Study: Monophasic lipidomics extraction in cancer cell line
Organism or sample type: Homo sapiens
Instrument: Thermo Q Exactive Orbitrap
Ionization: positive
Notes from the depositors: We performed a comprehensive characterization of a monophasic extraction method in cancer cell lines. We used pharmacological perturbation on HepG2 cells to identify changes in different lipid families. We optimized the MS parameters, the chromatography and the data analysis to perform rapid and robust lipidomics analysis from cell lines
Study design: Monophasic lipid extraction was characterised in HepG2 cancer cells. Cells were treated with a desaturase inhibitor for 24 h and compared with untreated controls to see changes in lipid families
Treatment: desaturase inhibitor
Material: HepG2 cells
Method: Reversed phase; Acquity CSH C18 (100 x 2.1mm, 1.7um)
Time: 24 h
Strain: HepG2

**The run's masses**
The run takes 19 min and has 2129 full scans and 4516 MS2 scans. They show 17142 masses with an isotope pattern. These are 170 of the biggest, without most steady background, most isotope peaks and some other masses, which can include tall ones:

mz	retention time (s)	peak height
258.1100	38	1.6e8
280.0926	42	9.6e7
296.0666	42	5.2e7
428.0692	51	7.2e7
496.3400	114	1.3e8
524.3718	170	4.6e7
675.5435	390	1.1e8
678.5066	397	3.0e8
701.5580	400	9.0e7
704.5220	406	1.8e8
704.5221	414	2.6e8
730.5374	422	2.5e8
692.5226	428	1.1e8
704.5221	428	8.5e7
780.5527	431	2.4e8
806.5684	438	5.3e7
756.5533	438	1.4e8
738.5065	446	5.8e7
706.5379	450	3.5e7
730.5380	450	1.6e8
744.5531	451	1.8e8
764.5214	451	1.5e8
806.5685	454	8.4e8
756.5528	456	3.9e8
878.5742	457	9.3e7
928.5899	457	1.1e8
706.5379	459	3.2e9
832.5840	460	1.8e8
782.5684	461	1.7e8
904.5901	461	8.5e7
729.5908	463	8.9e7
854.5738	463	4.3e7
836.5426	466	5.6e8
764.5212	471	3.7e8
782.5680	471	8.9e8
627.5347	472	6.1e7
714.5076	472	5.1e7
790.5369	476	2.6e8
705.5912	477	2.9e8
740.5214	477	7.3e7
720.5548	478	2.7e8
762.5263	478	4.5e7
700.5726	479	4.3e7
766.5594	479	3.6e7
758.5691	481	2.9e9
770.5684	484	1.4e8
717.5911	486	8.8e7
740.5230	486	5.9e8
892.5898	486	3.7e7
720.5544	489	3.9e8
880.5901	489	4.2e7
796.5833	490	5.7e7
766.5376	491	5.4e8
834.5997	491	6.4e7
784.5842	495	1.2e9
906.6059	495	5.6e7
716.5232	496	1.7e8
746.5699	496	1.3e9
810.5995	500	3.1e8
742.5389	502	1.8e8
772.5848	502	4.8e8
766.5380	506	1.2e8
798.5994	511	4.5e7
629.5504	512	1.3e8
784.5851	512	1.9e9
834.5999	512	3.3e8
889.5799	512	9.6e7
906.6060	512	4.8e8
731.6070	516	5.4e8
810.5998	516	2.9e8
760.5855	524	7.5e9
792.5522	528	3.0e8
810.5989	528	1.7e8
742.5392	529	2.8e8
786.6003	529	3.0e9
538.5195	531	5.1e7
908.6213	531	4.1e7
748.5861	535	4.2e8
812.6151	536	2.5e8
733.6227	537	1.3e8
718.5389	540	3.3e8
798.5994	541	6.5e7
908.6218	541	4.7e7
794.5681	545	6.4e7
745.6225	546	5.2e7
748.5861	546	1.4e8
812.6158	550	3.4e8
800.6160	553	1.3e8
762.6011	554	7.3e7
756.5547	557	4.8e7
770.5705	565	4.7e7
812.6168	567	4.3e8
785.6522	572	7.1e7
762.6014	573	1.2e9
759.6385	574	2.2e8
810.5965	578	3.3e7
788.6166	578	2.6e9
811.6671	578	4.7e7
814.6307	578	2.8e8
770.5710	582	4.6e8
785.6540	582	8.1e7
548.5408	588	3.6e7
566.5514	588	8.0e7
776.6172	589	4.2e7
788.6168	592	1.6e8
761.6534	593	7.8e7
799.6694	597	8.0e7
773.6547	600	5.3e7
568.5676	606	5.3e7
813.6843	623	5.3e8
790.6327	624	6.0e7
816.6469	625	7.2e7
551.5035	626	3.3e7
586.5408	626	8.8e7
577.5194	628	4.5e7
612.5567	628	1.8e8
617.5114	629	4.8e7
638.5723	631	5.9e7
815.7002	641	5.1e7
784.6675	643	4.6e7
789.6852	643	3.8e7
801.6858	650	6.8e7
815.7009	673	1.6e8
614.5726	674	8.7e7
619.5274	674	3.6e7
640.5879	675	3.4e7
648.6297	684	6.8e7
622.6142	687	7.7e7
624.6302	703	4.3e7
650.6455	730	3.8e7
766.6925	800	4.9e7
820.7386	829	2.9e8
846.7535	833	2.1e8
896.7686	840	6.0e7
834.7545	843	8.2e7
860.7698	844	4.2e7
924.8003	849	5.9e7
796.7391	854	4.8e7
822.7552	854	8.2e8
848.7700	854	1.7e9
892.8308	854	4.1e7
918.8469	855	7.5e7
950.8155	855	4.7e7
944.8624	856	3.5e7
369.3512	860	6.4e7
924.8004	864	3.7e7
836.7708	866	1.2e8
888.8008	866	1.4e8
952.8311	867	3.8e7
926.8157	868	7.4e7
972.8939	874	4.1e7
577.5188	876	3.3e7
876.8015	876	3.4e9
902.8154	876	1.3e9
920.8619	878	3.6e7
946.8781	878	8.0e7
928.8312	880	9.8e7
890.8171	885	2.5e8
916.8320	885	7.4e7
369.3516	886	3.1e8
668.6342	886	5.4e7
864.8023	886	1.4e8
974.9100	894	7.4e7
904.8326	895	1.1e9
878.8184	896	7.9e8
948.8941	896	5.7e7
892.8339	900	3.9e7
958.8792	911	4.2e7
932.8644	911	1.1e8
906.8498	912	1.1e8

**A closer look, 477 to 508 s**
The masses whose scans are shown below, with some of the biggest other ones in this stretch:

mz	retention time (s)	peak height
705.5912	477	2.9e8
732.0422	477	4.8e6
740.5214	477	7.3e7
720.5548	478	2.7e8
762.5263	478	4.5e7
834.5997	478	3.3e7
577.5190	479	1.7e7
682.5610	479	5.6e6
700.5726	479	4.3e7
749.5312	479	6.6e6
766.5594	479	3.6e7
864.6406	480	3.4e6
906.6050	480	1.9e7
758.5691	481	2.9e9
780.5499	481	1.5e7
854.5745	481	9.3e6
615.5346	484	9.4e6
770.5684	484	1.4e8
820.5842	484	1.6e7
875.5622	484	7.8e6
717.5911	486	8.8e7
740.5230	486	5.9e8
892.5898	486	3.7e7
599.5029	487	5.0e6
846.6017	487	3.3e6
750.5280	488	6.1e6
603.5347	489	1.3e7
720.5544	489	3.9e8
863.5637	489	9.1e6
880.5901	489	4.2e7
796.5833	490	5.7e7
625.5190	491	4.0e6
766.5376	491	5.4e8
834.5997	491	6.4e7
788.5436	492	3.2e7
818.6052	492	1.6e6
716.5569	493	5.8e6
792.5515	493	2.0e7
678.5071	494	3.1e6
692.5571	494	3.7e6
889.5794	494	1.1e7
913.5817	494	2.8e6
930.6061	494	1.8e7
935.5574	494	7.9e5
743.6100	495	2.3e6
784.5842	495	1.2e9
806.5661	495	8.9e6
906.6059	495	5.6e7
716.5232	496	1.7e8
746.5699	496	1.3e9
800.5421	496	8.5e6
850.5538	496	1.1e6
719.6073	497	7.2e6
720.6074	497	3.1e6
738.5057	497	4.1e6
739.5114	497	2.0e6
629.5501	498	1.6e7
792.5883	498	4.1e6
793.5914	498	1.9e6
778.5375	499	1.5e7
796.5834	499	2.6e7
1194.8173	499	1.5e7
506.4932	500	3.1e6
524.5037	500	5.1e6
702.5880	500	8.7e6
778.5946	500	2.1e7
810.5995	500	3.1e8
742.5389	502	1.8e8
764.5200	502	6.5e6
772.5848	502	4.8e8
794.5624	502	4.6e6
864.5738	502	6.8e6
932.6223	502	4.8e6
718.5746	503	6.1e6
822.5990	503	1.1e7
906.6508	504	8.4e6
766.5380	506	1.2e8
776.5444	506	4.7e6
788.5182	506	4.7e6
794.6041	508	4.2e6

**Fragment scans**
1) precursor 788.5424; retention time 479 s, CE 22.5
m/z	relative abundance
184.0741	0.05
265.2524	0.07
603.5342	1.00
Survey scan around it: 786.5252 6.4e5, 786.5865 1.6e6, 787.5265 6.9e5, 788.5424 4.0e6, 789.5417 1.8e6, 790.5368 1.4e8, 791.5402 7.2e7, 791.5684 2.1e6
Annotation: Composition C42H79NO10P+; not identified further. (p = 1.00).
Peaks:
- 184.0741 C5H15NO4P+
- 265.2524 C18H33O+
- 603.5342 C39H71O4+ loss of C3H8NO6P

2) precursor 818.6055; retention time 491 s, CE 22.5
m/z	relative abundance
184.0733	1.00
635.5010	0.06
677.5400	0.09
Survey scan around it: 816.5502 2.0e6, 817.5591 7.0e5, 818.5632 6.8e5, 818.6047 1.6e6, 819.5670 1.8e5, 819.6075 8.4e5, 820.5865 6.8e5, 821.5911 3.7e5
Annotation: [M+H]+ of PC O-40:7, C48H84NO7P (rule-based lipid annotation).
Peaks:
- 184.0733 C5H15NO4P+

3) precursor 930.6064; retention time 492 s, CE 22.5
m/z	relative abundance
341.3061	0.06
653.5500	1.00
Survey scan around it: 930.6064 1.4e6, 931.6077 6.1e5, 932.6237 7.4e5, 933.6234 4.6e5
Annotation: Level 3: PI 40:5 | C49H85O13P | [M+NH4]+. Only the total of carbons and double bonds is known.
Peaks:
- 341.3061 C21H41O3+

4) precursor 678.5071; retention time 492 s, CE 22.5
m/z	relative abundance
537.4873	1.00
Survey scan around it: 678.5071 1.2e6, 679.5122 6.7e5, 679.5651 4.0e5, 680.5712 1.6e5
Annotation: Lipid: PE 31:0 (C36H72NO8P, [M+H]+).
Peaks:
- 537.4873 C34H65O4+ loss of C2H8NO4P

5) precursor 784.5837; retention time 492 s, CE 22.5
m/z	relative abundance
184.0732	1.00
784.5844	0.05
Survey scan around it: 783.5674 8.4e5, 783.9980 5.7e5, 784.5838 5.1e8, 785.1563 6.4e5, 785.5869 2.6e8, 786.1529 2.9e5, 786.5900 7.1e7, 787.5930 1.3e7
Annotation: Likely the lipid PC 36:3 (C44H82NO8P, [M+H]+). (p = 0.79).
Peaks:
- 184.0732 C5H15NO4P+
- 784.5844 C44H83NO8P+ (precursor)

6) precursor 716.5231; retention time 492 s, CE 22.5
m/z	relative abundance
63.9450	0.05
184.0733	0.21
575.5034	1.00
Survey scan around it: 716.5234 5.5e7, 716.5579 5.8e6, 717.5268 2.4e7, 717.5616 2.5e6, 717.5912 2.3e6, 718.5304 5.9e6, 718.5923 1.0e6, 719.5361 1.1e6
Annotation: Composition C39H75NO8P+; not identified further. (p = 1.00).
Peaks:
- 184.0733 C5H15NO4P+
- 575.5034 C37H67O4+ loss of C2H8NO4P

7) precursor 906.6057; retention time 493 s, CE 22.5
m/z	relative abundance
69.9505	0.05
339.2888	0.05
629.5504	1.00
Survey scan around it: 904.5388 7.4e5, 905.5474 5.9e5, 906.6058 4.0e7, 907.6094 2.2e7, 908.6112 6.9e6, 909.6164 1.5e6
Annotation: Level 3: PI 38:3 | C47H85O13P | [M+NH4]+. Sum composition; the individual chains are not resolved.
Peaks:
- 339.2888 C21H39O3+
- 629.5504 C41H73O4+

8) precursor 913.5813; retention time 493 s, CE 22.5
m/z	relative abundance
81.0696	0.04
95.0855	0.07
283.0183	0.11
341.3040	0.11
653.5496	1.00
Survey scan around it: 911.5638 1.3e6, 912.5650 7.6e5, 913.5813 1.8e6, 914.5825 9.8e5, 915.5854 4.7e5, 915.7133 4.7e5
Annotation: Appears at about the same time as scan 3, and the two masses fit one molecule, C49H85O13P, as [M+NH4]+ there and [M+H]+ here. [M+H]+ of PI 40:5, C49H85O13P. (p = 0.95).
Peaks:
- 81.0696 C6H9+
- 95.0855 C7H11+
- 341.3040 C21H41O3+

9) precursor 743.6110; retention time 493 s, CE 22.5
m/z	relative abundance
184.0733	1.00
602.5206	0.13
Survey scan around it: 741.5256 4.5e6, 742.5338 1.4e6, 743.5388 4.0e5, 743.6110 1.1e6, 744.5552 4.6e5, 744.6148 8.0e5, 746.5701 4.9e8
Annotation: [M+H]+ of SM 37:2;O2, C42H83N2O6P. (p = 0.97).
Peaks:
- 184.0733 C5H15NO4P+

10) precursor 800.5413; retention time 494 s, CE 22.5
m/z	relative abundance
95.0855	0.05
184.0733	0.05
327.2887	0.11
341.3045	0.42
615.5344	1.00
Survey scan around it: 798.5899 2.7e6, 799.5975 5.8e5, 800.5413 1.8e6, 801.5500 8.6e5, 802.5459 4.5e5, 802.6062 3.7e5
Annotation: PS 37:3, C43H78NO10P, [M+H]+; phosphatidylserine by its class-specific fragments.
Peaks:
- 95.0855 C7H11+
- 327.2887 C20H39O3+
- 341.3045 C21H41O3+
- 615.5344 C40H71O4+ loss of C3H8NO6P

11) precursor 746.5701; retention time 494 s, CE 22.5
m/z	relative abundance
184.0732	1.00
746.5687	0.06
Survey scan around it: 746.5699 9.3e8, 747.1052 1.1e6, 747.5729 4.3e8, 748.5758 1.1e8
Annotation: [M+H]+ of PC 33:1, C41H80NO8P. (p = 1.00).
Peaks:
- 184.0732 C5H15NO4P+
- 746.5687 C41H81NO8P+ (precursor)

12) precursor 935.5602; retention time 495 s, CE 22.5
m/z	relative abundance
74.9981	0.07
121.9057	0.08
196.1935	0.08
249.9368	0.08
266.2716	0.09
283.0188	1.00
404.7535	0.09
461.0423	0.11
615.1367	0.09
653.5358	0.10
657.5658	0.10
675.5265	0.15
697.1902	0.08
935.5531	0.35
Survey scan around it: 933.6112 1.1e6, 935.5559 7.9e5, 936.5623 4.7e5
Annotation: [M+Na]+ of PI 40:5, C49H85O13P. This ion alone may not settle the call. (p = 0.90).
Peaks:
- 283.0188 C6H13NaO9P+
- 657.5658 C39H77O7+
- 935.5531 C49H85NaO13P+ (precursor)

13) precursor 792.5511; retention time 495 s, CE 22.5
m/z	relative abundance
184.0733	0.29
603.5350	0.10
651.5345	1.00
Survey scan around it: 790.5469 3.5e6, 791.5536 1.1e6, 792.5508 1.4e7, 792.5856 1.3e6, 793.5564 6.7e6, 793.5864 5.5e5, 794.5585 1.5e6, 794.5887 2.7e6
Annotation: Composition C45H79NO8P+; not identified further. (p = 1.00).
Peaks:
- 184.0733 C5H15NO4P+
- 603.5350 C39H71O4+ loss of C6H8NO4P
- 651.5345 C43H71O4+ loss of C2H8NO4P

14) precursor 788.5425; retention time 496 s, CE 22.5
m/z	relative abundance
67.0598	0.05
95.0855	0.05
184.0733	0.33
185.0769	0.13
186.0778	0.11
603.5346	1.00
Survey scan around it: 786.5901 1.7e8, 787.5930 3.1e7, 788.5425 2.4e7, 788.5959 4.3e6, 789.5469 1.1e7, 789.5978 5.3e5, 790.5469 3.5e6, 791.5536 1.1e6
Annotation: Lipid: PS 36:2 (C42H78NO10P, [M+H]+).
Peaks:
- 95.0855 C7H11+
- 603.5346 C39H71O4+ loss of C3H8NO6P

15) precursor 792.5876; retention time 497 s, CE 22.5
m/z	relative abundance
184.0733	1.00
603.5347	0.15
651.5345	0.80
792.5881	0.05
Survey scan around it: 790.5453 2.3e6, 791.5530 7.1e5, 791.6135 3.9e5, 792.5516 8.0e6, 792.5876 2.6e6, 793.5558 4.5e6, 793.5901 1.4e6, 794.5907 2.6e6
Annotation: C46H83NO7P+; most likely C46H82NO7P as [M+H]+. No structure assigned. (p = 0.85) The spectrum may be mixed.
Peaks:
- 184.0733 C5H15NO4P+
- 603.5347 C39H71O4+ loss of C7H12NO3P
- 792.5881 C46H83NO7P+ (precursor)

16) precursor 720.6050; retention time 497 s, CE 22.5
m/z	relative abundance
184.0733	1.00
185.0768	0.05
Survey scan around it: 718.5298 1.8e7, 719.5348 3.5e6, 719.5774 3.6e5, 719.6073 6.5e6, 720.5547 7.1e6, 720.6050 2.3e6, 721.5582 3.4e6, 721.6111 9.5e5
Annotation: Likely the lipid SM 35:0;O2 (C40H83N2O6P, [M+H]+). What was isolated is the M+1 isotope of that ion. (p = 0.83) The spectrum may be mixed.

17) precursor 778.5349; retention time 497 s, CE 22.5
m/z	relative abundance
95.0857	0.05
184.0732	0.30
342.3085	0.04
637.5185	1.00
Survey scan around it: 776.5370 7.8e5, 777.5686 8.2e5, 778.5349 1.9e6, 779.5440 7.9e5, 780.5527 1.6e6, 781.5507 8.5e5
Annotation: Composition C44H77NO8P+; not identified further. (p = 1.00).
Peaks:
- 95.0857 C7H11+
- 184.0732 C5H15NO4P+
- 637.5185 C42H69O4+ loss of C2H8NO4P

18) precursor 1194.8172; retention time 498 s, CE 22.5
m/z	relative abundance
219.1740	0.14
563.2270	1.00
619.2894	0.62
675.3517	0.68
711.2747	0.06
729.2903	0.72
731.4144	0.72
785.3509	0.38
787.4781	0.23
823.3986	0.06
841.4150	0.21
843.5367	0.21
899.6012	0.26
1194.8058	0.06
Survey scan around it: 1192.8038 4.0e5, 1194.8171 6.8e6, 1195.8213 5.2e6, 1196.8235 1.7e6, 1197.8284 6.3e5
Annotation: Tentative composition C73H112NO12+. (p = 0.35).
Peaks:
- 219.1740 C15H23O+
- 675.3517 C40H51O9+
- 729.2903 C41H45O12+
- 731.4144 C44H59O9+
- 785.3509 C45H53O12+
- 787.4781 C48H67O9+
- 841.4150 C49H61O12+
- 843.5367 C52H75O9+
- 899.6012 C56H83O9+
- 1194.8058 C73H112NO12+ (precursor)

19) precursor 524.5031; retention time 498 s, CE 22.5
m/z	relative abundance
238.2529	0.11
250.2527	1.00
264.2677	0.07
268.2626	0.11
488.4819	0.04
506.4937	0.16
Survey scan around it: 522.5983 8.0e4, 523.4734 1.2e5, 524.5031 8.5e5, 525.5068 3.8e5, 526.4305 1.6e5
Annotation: C33H66NO3+; most likely C33H65NO3 as [M+H]+. No structure assigned. (p = 0.97).
Peaks:
- 238.2529 C16H32N+
- 250.2527 C17H32N+
- 264.2677 C18H34N+
- 268.2626 C17H34NO+
- 488.4819 C33H62NO+ loss of 2 H2O
- 506.4937 C33H64NO2+ loss of H2O

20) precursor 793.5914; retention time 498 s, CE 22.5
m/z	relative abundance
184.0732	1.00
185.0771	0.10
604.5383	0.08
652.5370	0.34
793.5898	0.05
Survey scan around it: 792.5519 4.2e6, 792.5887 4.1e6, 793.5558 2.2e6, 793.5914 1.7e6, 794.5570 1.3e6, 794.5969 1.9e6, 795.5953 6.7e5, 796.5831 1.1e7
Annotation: Likely the lipid PC O-38:6 (C46H82NO7P, [M+H]+). What was isolated is the M+1 isotope of that ion. (p = 0.80) The spectrum may be mixed.

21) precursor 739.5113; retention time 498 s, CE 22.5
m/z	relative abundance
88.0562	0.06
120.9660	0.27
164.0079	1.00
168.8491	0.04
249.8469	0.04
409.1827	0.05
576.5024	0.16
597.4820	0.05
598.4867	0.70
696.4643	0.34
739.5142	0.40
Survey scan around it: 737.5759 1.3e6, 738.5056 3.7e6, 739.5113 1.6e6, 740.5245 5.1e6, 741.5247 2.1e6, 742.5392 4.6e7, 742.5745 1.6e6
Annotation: Likely the lipid PE 34:2 (C39H74NO8P, [M+Na]+). What was isolated is the M+1 isotope of that ion. (p = 0.81)

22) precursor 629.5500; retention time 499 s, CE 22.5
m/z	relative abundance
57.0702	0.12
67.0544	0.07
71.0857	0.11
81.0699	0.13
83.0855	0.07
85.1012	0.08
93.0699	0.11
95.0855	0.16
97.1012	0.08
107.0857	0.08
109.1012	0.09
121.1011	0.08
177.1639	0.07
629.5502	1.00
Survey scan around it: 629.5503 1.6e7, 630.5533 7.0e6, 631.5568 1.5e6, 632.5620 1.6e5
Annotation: Tentative composition C41H73O4+. (p = 0.74).
Peaks:
- 57.0702 C4H9+
- 67.0544 C5H7+
- 71.0857 C5H11+
- 81.0699 C6H9+
- 83.0855 C6H11+
- 85.1012 C6H13+
- 93.0699 C7H9+
- 95.0855 C7H11+
- 97.1012 C7H13+
- 107.0857 C8H11+
- 109.1012 C8H13+
- 121.1011 C9H13+
- 177.1639 C13H21+
- 629.5502 C41H73O4+ (precursor)

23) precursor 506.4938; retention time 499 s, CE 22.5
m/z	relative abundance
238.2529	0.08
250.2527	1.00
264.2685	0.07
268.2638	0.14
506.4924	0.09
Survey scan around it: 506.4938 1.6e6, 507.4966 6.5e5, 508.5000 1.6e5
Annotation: Appears at about the same time as scan 19, and the two masses fit one molecule, C33H65NO3, as [M+H]+ there and [M+H-H2O]+ here. That would make the ion C33H64NO2+.
Peaks:
- 238.2529 C16H32N+
- 250.2527 C17H32N+
- 264.2685 C18H34N+
- 268.2638 C17H34NO+
- 506.4924 C33H64NO2+ (precursor)

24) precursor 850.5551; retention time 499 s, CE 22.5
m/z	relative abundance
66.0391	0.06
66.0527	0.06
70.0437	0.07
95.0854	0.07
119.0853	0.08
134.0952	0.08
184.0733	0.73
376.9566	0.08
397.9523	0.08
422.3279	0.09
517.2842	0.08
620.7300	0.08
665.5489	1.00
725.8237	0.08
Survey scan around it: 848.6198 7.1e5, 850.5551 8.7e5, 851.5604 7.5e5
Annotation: Fragments are those of a phosphatidylserine. Mass fits PS 41:6, C47H80NO10P, as [M+H]+. Sum composition; the individual chains are not resolved.
Peaks:
- 95.0854 C7H11+
- 119.0853 C9H11+
- 422.3279 C25H44NO4+

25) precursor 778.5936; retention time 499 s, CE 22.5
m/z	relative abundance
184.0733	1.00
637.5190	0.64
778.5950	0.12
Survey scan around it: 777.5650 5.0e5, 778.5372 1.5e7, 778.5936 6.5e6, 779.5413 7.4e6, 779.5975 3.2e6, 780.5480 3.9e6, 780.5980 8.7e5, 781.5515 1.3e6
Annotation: A weak lead: PS O-36:0, C42H84NO9P, [M+H]+. (p = 0.54) The spectrum may be mixed.
Peaks:
- 184.0733 C5H15NO4P+
- 637.5190 C35H74O7P+ loss of C7H11NO2
- 778.5950 C42H85NO9P+ (precursor)

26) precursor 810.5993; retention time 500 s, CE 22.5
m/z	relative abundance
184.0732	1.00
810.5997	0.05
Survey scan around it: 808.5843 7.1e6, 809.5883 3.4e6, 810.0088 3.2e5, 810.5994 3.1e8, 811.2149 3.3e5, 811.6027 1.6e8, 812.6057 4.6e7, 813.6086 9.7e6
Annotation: C46H85NO8P+; most likely C46H84NO8P as [M+H]+. No structure assigned. (p = 0.82).
Peaks:
- 184.0732 C5H15NO4P+
- 810.5997 C46H85NO8P+ (precursor)

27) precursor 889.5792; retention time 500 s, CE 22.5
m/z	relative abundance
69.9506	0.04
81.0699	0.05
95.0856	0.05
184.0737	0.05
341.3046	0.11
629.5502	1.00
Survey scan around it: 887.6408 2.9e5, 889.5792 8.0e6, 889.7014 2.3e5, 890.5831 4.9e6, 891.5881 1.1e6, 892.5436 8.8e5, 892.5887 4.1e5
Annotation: Elutes with scan 7, and the two masses fit one molecule, C47H85O13P, as [M+NH4]+ there and [M+H]+ here. That would make the ion C47H86O13P+.
Peaks:
- 81.0699 C6H9+
- 95.0856 C7H11+
- 341.3046 C21H41O3+
- 629.5502 C41H73O4+

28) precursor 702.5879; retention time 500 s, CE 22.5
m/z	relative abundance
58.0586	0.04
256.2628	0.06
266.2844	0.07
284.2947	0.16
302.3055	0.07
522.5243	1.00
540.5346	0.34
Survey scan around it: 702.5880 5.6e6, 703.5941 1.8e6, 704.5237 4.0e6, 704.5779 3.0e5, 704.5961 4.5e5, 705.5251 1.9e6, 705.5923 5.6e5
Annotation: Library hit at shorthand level: HexCer 34:0;O2 | C40H79NO8 | [M+H]+.
Peaks:
- 256.2628 C16H34NO+
- 266.2844 C18H36N+
- 284.2947 C18H38NO+
- 522.5243 C34H68NO2+ loss of C6H12O6
- 540.5346 C34H70NO3+ loss of C6H10O5

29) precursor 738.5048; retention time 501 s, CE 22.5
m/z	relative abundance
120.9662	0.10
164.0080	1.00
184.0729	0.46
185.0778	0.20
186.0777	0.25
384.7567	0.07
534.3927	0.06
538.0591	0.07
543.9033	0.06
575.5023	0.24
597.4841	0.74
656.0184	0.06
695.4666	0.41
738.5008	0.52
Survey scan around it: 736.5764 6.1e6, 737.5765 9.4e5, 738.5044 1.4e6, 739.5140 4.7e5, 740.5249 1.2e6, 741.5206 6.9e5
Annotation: Composition C39H74NNaO8P+; not identified further. (p = 0.95).
Peaks:
- 164.0080 C2H8NNaO4P+
- 534.3927 C28H57NO6P+
- 597.4841 C37H66NaO4+ loss of C2H8NO4P
- 738.5008 C39H74NNaO8P+ (precursor)

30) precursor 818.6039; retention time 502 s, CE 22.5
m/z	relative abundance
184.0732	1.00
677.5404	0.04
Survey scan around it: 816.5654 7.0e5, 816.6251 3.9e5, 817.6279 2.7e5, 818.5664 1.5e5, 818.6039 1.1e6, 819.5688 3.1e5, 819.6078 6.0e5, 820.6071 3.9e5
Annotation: Level 3: PC O-40:7 | C48H84NO7P | [M+H]+.
Peaks:
- 184.0732 C5H15NO4P+

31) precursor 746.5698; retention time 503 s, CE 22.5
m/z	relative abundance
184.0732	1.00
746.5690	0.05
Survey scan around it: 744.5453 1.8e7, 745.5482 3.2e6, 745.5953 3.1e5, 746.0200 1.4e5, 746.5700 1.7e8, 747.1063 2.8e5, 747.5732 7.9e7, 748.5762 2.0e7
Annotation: [M+H]+ of PC 33:1, C41H80NO8P. (p = 1.00).
Peaks:
- 184.0732 C5H15NO4P+
- 746.5690 C41H81NO8P+ (precursor)

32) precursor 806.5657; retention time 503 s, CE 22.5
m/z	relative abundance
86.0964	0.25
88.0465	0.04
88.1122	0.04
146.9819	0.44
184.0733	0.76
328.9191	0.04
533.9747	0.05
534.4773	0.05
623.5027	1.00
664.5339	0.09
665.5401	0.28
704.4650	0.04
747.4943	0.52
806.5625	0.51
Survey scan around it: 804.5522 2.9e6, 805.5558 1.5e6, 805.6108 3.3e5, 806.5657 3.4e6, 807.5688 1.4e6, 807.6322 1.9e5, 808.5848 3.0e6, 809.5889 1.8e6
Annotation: Elutes with scan 5, and together they fit one molecule, C44H82NO8P, as [M+H]+ there and [M+Na]+ here. So this ion is probably C44H82NNaO8P+.
Peaks:
- 86.0964 C5H12N+
- 88.1122 C5H14N+
- 146.9819 C2H5NaO4P+
- 704.4650 C38H68NNaO7P+ loss of C6H14O
- 747.4943 C41H73NaO8P+ loss of C3H9N
- 806.5625 C44H82NNaO8P+ (precursor)

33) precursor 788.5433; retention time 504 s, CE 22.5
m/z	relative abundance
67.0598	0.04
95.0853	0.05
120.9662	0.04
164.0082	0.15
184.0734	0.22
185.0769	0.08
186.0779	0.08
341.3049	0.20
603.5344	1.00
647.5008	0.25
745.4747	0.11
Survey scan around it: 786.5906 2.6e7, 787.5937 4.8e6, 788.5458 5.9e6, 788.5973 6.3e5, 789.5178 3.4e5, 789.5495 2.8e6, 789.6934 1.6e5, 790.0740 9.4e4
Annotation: Level 3: PS 36:2 | C42H78NO10P | [M+H]+.
Peaks:
- 95.0853 C7H11+
- 341.3049 C21H41O3+
- 603.5344 C39H71O4+ loss of C3H8NO6P
- 647.5008 C36H72O7P+ loss of C6H7NO3

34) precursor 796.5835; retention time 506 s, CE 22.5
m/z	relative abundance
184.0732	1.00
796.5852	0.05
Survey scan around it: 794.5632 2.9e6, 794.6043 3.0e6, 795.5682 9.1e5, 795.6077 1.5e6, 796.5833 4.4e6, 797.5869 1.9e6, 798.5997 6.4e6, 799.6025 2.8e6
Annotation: C45H83NO8P+; most likely C45H82NO8P as [M+H]+. No structure assigned. (p = 1.00).
Peaks:
- 184.0732 C5H15NO4P+
- 796.5852 C45H83NO8P+ (precursor)

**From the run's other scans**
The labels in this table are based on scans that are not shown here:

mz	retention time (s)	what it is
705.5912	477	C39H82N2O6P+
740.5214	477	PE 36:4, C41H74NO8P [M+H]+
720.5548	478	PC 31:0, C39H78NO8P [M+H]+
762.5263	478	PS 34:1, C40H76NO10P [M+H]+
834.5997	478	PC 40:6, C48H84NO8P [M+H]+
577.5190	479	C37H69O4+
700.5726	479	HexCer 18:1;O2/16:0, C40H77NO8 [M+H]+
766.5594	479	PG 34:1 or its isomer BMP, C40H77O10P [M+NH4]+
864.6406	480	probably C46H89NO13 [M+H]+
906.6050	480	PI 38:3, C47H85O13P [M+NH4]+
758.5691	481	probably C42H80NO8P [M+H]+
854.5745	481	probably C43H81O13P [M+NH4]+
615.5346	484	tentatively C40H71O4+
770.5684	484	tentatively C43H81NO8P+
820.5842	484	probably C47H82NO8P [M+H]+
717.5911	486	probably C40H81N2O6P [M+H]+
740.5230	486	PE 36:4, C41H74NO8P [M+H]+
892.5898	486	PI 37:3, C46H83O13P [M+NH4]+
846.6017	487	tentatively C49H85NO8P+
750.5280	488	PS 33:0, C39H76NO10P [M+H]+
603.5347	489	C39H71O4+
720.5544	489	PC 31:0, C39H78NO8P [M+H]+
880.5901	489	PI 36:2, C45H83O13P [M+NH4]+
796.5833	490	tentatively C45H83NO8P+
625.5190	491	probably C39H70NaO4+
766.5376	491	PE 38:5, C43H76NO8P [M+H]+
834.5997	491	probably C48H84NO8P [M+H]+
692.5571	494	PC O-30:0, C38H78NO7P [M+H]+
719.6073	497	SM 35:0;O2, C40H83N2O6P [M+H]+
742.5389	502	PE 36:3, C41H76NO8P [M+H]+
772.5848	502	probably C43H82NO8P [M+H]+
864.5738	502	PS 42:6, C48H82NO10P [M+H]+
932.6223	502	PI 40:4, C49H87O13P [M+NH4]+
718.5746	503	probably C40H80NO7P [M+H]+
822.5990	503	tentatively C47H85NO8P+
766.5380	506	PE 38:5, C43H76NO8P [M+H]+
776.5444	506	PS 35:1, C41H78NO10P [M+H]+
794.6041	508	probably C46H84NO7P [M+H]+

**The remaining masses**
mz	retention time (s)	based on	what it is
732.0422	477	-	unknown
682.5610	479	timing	probably [M+H-H2O]+ of the molecule that gives 700.5726 (HexCer 18:1;O2/16:0)
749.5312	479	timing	probably [M+H]+ of the molecule that gives 766.5594 (PG 34:1 or its isomer BMP)
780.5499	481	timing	probably [M+Na]+ of the molecule that gives 758.5691 (C42H80NO8P)
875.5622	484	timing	probably [M+H]+ of the molecule that gives 892.5898 (PI 37:3)
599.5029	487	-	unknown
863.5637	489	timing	probably [M+H]+ of the molecule that gives 880.5901 (PI 36:2)
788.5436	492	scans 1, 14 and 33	PS 36:2, C42H78NO10P [M+H]+
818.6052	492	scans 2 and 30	PC O-40:7, C48H84NO7P [M+H]+
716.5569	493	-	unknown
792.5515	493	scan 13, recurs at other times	C45H79NO8P+ (perhaps background, or a peak's tail)
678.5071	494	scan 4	PE 31:0, C36H72NO8P [M+H]+
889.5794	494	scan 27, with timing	probably [M+H]+ of the molecule that gives 906.6059 (PI 38:3)
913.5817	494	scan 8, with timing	probably [M+H]+ of the molecule that gives 930.6061 (PI 40:5)
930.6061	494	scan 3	PI 40:5, C49H85O13P [M+NH4]+
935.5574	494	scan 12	likely PI 40:5, C49H85O13P [M+Na]+
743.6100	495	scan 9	SM 37:2;O2, C42H83N2O6P [M+H]+
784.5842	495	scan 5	likely PC 36:3, C44H82NO8P [M+H]+
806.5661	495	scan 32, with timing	probably [M+Na]+ of the molecule that gives 784.5842 (likely PC 36:3)
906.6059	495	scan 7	PI 38:3, C47H85O13P [M+NH4]+
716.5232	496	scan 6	C39H75NO8P+
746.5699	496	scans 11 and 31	PC 33:1, C41H80NO8P [M+H]+
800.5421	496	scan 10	PS 37:3, C43H78NO10P [M+H]+
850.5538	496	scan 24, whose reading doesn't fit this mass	unknown
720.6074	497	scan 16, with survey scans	probably an isotope peak of 719.6073
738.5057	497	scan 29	C39H74NNaO8P+
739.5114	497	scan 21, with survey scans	probably an isotope peak of 738.5057
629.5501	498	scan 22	tentatively C41H73O4+
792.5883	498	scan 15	probably C46H82NO7P [M+H]+ (the spectrum may be mixed)
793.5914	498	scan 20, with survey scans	probably an isotope peak of 792.5883
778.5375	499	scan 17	C44H77NO8P+
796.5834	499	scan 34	probably C45H82NO8P [M+H]+
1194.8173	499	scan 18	tentatively C73H112NO12+
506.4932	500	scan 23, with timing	probably [M+H-H2O]+ of the molecule that gives 524.5037 (C33H65NO3)
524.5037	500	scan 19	probably C33H65NO3 [M+H]+
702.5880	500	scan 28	putatively HexCer 34:0;O2, C40H79NO8 [M+H]+
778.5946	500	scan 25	tentatively PS O-36:0, C42H84NO9P [M+H]+ (the spectrum may be mixed)
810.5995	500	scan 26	probably C46H84NO8P [M+H]+
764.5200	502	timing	probably [M+Na]+ of the molecule that gives 742.5389 (PE 36:3)
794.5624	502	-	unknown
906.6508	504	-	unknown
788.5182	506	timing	probably [M+Na]+ of the molecule that gives 766.5380 (PE 38:5)

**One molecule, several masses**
- At 479 s, 2 masses probably come from one molecule, HexCer 18:1;O2/16:0 (C40H77NO8): 700.5726 [M+H]+ and 682.5610 [M+H-H2O]+.
- At 479 s, 2 masses probably come from one molecule, PG 34:1 or its isomer BMP (C40H77O10P): 766.5594 [M+NH4]+ and 749.5312 [M+H]+.
- At 481 s, 2 masses probably come from one molecule, C42H80NO8P: 758.5691 [M+H]+ and 780.5499 [M+Na]+.
- At 486 s, 2 masses probably come from one molecule, PI 37:3 (C46H83O13P): 892.5898 [M+NH4]+ and 875.5622 [M+H]+.
- At 489 s, 2 masses probably come from one molecule, PI 36:2 (C45H83O13P): 880.5901 [M+NH4]+ and 863.5637 [M+H]+.
- At 494 s, 2 masses probably come from one molecule, PI 40:5 (C49H85O13P): 930.6061 [M+NH4]+ and 913.5817 [M+H]+.
- At 495 s, 2 masses probably come from one molecule, likely PC 36:3 (C44H82NO8P): 784.5842 [M+H]+ and 806.5661 [M+Na]+.
- At 495 s, 2 masses probably come from one molecule, PI 38:3 (C47H85O13P): 906.6059 [M+NH4]+ and 889.5794 [M+H]+.
- At 500 s, 2 masses probably come from one molecule, C33H65NO3: 524.5037 [M+H]+ and 506.4932 [M+H-H2O]+.
- At 502 s, 2 masses probably come from one molecule, PE 36:3 (C41H76NO8P): 742.5389 [M+H]+ and 764.5200 [M+Na]+.
- At 506 s, 2 masses probably come from one molecule, PE 38:5 (C43H76NO8P): 766.5380 [M+H]+ and 788.5182 [M+Na]+.